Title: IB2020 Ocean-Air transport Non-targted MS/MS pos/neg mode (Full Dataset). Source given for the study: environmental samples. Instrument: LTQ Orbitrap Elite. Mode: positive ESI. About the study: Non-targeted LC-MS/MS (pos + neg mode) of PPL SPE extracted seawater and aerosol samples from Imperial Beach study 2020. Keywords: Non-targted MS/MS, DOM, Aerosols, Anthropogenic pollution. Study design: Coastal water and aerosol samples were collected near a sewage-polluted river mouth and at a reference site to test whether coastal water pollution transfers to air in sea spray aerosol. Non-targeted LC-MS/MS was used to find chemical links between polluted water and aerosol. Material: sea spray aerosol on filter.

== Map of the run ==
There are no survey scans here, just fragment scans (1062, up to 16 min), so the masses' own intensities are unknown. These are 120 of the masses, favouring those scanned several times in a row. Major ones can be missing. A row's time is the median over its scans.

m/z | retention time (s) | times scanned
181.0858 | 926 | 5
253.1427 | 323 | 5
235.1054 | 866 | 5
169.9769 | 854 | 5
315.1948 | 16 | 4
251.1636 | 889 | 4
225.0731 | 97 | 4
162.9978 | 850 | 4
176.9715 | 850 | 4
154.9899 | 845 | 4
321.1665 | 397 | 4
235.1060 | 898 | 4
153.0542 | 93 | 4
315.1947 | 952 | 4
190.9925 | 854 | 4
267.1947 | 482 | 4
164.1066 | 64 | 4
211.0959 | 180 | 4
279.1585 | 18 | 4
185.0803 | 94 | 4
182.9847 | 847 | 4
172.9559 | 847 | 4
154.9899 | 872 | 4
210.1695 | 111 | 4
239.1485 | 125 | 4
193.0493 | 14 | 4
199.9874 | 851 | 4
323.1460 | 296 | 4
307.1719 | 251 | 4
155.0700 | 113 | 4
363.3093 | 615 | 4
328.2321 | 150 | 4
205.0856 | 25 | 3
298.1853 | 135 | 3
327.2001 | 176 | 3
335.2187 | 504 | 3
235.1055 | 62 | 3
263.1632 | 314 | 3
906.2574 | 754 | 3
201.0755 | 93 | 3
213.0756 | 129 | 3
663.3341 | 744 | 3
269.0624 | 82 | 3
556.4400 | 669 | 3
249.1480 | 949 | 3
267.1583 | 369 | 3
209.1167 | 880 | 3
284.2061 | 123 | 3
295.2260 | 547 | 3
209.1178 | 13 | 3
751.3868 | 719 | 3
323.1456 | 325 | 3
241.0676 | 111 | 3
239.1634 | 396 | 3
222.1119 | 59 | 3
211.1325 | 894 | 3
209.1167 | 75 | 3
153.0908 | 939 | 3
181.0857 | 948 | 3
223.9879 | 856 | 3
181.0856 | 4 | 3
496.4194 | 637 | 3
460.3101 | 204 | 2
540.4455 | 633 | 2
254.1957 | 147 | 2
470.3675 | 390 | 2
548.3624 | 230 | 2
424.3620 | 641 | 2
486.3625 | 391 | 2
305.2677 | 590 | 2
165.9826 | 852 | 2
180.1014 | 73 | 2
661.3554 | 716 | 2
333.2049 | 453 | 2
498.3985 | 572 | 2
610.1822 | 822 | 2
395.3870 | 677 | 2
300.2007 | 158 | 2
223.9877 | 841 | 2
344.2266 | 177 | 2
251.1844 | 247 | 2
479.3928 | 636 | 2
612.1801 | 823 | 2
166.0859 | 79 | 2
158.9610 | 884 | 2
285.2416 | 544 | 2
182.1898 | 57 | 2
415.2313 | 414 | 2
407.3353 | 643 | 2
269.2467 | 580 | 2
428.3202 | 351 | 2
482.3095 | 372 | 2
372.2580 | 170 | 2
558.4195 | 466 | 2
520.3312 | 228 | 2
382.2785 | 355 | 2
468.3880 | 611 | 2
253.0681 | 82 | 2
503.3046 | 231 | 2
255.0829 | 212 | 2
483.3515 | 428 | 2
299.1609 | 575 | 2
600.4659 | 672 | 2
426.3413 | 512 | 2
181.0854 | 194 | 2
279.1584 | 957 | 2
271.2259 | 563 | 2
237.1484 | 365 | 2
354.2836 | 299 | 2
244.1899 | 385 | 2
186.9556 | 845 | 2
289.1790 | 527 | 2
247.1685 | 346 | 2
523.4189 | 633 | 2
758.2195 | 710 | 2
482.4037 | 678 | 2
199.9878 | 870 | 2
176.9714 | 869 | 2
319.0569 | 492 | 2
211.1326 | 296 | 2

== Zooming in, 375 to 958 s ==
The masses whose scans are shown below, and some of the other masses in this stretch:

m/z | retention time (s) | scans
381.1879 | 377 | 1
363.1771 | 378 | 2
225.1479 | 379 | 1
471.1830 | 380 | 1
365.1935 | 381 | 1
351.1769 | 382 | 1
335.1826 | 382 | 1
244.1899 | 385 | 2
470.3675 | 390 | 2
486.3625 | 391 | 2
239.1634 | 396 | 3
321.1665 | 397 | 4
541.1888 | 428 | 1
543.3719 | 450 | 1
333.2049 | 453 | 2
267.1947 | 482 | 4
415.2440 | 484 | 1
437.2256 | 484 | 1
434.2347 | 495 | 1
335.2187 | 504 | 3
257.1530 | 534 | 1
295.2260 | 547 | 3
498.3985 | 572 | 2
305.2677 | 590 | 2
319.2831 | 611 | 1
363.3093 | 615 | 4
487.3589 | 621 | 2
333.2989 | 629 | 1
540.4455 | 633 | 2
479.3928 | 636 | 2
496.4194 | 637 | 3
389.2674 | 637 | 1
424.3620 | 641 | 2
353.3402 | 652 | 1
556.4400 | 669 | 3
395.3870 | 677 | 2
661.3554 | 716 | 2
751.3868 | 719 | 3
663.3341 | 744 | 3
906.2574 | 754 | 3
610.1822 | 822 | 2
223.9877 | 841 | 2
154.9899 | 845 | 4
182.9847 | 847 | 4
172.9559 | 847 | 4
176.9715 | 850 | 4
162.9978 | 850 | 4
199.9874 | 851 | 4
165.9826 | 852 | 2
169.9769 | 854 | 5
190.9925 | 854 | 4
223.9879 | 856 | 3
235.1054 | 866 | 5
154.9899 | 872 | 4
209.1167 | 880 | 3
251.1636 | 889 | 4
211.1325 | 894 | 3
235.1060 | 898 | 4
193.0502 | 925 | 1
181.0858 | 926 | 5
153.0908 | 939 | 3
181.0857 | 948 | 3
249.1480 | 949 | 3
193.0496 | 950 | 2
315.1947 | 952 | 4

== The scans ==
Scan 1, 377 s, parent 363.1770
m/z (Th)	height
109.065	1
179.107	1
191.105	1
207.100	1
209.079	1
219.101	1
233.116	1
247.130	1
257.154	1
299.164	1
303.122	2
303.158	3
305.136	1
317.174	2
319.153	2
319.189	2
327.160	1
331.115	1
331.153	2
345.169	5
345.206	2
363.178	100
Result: Tentative composition C18H28NaO6+. Another ion of the same compound would help confirm this.

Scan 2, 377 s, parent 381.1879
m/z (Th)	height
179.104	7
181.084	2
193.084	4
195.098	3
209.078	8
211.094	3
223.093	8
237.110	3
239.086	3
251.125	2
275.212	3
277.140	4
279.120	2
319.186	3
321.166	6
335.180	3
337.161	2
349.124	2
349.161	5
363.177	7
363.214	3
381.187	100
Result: Mass differences fit H2O to 363.177, CH4O to 349.161, C2H4O2 to 321.166. C18H30NaO7+; most likely C18H30O7 as [M+Na]+. No structure assigned. Estimated probability 0.83.

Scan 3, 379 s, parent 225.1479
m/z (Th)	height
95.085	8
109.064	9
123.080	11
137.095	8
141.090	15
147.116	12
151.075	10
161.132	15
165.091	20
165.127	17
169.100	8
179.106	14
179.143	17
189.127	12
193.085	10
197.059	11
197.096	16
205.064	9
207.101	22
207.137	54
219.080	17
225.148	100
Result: Mass differences fit H2O to 207.137, CH2O2 to 179.143, C2H4O2 to 165.127, CH2O2 + H2O to 161.132. C13H21O3+; most likely C13H20O3 as [M+H]+. No structure assigned. Estimated probability 0.89.

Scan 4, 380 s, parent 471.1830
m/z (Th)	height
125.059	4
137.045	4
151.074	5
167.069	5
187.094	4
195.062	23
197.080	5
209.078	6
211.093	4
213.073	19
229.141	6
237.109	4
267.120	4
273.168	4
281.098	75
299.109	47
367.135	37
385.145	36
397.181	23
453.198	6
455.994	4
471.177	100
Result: Low-mass fragments fit 137.045 C5H5N4O+, 125.059 C7H9O2+. Tentative formulas, best first: C20H32NaO11+ 0.09. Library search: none.

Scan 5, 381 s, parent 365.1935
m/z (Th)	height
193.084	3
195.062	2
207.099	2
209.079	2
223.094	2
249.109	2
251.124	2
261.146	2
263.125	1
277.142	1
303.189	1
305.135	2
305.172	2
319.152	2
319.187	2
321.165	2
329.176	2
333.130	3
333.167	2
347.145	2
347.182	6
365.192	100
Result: Mass differences fit H2O to 347.182, CH4O to 333.167, CH2O2 to 319.187, C2H6O to 319.152. Tentative composition C18H30NaO6+. Estimated probability 0.58.

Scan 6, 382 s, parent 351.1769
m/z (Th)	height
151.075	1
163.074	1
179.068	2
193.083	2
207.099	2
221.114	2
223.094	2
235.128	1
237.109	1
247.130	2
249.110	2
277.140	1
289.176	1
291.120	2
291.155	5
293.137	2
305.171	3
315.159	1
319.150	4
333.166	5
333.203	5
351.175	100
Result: Mass differences fit H2O to 333.166, CH4O to 319.150, CH2O2 to 305.171, C2H4O2 to 291.155. Tentative composition C17H28NaO6+. A better scan would help confirm this. Estimated probability 0.81.

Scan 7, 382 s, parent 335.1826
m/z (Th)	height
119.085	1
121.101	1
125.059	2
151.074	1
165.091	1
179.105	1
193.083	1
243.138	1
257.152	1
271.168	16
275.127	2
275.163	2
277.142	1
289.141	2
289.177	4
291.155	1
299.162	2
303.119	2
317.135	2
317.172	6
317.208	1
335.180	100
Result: Mass differences fit H2O to 317.172, 2 H2O to 299.162, CH2O2 to 289.177, C2H4O2 to 275.163. Low-mass fragments fit 165.091 C10H13O2+, 125.059 C7H9O2+, 119.085 C9H11+. Formula: undetermined. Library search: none.

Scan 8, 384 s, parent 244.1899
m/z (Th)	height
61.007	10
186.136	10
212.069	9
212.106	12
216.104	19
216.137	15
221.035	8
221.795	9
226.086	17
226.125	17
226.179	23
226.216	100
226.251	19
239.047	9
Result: Mass differences fit H2O to 226.179. Ion formula C13H26NO3+; adduct and structure open. A better scan would help confirm this.

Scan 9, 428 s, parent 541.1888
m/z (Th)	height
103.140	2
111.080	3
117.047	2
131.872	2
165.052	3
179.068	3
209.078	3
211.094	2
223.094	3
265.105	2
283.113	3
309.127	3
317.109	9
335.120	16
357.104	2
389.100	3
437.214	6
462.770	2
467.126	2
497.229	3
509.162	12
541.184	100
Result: Mass differences fit CH4O to 509.162. Low-mass fragments fit 111.080 C7H11O+. Formula: undetermined. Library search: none.

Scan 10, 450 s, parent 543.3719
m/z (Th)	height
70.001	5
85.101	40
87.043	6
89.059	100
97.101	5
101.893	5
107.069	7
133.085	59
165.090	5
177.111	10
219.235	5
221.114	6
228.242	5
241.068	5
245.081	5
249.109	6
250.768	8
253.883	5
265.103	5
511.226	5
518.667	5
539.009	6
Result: C26H55O11+; most likely C26H54O11 as [M+H]+. No structure assigned. Estimated probability 0.90.
Candidates for C26H54O11 [M+H]+, with the chance of each:
0.41 CCCCCCOCCOCCOCCOCCOCCOCCOCCOCCOCCOCCO
0.59 not listed

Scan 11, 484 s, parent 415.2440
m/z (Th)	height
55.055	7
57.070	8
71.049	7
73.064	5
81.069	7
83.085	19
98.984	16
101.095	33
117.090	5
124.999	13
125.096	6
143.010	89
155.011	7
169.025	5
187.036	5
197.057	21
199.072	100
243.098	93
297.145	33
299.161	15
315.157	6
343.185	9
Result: Assigned product ions: 297.145 C12H26O6P+, 243.098 C8H20O6P+, 199.072 C6H16O5P+, 197.057 C6H14O5P+, 143.010 C2H8O5P+, 101.095 C6H13O+. C18H39O8P, [M+H]+, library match (level 2). SMILES CCCCOCCOP(=O)(OCCOCCCC)OCCOCCC(C)O

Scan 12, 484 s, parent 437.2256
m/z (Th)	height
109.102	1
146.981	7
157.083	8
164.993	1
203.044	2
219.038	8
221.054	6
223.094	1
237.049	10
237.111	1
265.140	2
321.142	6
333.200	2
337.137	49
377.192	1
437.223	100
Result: Comes out with scan 11, and the two masses fit one molecule, C18H39O8P, as [M+H]+ there and [M+Na]+ here. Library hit: CCCCOCCOP(=O)(OCCOCCCC)OCCOCCC(C)O; C18H39O8P; [M+Na]+.

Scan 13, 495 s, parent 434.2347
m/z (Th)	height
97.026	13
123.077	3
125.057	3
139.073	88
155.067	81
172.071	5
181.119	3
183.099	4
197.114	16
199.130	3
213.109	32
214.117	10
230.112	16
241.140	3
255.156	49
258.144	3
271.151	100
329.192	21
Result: Tentative composition C18H37NNaO9+. Another ion of the same compound would help confirm this. Estimated probability 0.72.

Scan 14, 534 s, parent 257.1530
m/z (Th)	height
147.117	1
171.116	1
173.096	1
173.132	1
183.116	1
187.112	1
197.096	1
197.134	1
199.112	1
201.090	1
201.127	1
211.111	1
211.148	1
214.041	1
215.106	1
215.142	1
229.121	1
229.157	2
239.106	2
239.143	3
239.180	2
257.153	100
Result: Ion formula C17H21O2+; adduct and structure open. Estimated probability 0.99.

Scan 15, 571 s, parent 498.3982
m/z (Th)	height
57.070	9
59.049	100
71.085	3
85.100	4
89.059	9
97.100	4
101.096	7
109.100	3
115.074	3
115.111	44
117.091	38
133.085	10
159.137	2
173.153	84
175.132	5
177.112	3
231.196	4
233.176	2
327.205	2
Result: Fragments: 173.153 C10H21O2+, 59.049 C3H7O+. C25H56NO8+; most likely C25H52O8 as [M+NH4]+. No structure assigned. Estimated probability 0.95. Class: Organooxygen compounds.
Candidates for C25H52O8 [M+NH4]+, with the chance of each:
0.36 CCCCOCC(C)OCC(C)OCC(C)OCC(C)OCC(C)OCC(C)OCC(C)O
0.07 CCCCOC(C)COC(C)COC(C)COC(C)COC(C)COC(C)COC(C)CO
0.05 CCC(C)OCC(C)OCC(C)OCC(C)OCC(C)OCC(C)OCC(C)OCC(C)O
0.04 CC(C)COC(C)COC(C)COC(C)COC(C)COC(C)COC(C)COC(C)CO
0.48 not listed

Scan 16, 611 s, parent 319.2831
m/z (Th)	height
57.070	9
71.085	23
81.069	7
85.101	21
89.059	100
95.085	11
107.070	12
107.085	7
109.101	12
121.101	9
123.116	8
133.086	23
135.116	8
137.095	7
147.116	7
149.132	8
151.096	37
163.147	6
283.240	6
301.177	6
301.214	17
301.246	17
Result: [M+H]+ of C18H38O4; probably Triethylene Glycol Monododecyl Ether, CCCCCCCCCCCCOCCOCCOCCO or a near isomer. Estimated probability 0.76. Class: Organooxygen compounds.

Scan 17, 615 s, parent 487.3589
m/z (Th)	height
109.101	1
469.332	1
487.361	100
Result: C25H52NaO7+; most likely C25H52O7 as [M+Na]+. No structure assigned. Estimated probability 0.91. Class: Organooxygen compounds. Another ion of the same compound would help confirm this.

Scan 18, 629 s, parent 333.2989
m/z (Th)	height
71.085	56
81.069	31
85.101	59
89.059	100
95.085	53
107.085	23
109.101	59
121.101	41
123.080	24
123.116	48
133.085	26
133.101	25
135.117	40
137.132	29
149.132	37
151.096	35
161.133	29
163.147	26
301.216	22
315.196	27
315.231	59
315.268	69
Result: C19H41O4+; most likely C19H40O4 as [M+H]+. No structure assigned. Estimated probability 0.91. Class: Organooxygen compounds.
Candidates for C19H40O4 [M+H]+, with the chance of each:
0.41 2-[2-(2-tridecoxyethoxy)ethoxy]ethanol, CCCCCCCCCCCCCOCCOCCOCCO
0.59 not listed

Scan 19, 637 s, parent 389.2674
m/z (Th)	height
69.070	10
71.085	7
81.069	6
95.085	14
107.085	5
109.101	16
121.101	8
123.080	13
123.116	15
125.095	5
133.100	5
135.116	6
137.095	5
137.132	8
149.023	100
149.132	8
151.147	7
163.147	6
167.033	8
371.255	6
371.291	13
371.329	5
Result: Ion formula C24H37O4+; adduct and structure open. Estimated probability 0.99.

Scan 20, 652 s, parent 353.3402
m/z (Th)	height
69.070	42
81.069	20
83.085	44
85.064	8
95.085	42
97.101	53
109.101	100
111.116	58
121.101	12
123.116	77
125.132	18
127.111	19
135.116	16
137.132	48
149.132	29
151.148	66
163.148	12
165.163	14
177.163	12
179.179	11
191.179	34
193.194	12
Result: Peaks explained: 151.148 C11H19+, 123.116 C9H15+, 111.116 C8H15+, 109.101 C8H13+. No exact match. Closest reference: FA 22:1 ([M+H]+ 339.3258), shifted by +14.0157 (+CH2). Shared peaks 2, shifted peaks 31. Likely C23H44O2, observed as [M+H]+. Likely change: one more CH2 (methylated form or homolog). Treat the relationship as a lead only.

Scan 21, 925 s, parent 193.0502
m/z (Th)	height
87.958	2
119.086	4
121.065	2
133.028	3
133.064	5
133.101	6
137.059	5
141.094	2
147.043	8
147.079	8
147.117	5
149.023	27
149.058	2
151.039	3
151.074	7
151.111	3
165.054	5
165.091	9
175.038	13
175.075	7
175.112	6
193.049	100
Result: Mass differences fit H2O to 175.038, CO to 165.054, C2H4O2 to 133.028. Low-mass fragments fit 137.059 C8H9O2+, 121.065 C8H9O+. Formula: undetermined. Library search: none.

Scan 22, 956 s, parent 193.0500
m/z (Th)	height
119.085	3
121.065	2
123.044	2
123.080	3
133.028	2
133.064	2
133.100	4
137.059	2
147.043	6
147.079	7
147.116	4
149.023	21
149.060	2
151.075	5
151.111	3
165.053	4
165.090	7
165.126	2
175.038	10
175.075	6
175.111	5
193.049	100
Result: Mass differences fit H2O to 175.038, CH2O2 to 147.043. Low-mass fragments fit 137.059 C8H9O2+, 133.064 C9H9O+, 123.044 C7H7O2+, 121.065 C8H9O+. Formula: undetermined. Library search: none.

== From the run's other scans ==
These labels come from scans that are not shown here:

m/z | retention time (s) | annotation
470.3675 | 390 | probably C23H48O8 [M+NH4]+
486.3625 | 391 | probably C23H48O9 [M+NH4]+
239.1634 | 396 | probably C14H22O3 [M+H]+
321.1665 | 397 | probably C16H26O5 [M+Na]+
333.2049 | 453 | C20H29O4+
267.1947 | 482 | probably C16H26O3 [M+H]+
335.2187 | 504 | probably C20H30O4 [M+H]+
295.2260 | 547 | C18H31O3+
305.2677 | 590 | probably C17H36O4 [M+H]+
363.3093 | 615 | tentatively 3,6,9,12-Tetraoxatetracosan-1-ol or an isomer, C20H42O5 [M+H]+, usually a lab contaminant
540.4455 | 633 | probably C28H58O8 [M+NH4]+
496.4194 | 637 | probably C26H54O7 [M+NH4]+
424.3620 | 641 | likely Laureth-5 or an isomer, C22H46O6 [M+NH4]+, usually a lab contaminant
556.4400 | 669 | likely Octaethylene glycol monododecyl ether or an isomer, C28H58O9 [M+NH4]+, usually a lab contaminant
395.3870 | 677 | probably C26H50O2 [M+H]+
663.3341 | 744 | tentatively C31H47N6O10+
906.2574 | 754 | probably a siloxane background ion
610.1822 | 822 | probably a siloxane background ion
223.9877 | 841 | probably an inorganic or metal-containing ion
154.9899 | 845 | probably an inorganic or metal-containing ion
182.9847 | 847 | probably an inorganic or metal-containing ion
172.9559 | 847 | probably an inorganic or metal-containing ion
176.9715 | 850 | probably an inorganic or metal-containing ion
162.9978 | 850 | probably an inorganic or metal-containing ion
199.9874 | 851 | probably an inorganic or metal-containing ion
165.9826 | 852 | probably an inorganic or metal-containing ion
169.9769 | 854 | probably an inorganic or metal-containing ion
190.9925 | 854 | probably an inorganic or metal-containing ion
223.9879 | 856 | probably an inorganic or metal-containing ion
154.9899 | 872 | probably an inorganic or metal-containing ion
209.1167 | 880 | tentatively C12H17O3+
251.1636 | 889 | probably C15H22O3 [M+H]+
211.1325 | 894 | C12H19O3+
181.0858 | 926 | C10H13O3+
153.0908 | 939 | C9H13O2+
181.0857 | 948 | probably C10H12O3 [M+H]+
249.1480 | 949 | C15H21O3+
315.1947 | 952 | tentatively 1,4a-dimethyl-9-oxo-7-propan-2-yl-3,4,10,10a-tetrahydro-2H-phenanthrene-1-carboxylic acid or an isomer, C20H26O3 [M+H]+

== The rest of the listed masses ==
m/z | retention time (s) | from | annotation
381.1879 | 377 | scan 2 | probably C18H30O7 [M+Na]+
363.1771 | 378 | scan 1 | tentatively C18H28NaO6+
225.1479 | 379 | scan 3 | probably C13H20O3 [M+H]+
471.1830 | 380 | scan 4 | unassigned
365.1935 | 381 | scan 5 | tentatively C18H30NaO6+
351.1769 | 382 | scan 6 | tentatively C17H28NaO6+
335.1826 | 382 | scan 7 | unassigned
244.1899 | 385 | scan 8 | probably C13H26NO3+
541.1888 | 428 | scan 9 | unassigned
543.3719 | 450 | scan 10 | probably C26H54O11 [M+H]+
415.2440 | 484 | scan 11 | putatively CCCCOCCOP(=O)(OCCOCCCC)OCCOCCC(C)O, C18H39O8P [M+H]+, usually a lab contaminant
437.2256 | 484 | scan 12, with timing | probably [M+Na]+ of the molecule that gives 415.2440 (putatively CCCCOCCOP(=O)(OCCOCCCC)OCCOCCC(C)O), usually a lab contaminant
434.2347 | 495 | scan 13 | tentatively C18H37NNaO9+
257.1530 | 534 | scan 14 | C17H21O2+
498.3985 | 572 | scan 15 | probably C25H52O8 [M+NH4]+
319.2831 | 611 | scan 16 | likely Triethylene Glycol Monododecyl Ether or an isomer, C18H38O4 [M+H]+, usually a lab contaminant
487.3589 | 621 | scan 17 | probably C25H52O7 [M+Na]+
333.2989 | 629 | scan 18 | probably C19H40O4 [M+H]+
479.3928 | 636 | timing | probably [M+H]+ of the molecule that gives 496.4194 (C26H54O7)
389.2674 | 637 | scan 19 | C24H37O4+
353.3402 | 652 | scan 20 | probably C23H44O2 [M+H]+
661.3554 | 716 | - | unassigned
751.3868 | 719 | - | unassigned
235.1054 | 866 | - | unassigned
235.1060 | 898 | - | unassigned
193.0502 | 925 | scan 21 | unassigned
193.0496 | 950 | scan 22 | unassigned

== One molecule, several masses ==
- At 484 s, 2 masses probably come from one molecule, putatively CCCCOCCOP(=O)(OCCOCCCC)OCCOCCC(C)O (C18H39O8P), usually a lab contaminant: 415.2440 [M+H]+ and 437.2256 [M+Na]+.
- At 637 s, 2 masses probably come from one molecule, C26H54O7: 496.4194 [M+NH4]+ and 479.3928 [M+H]+.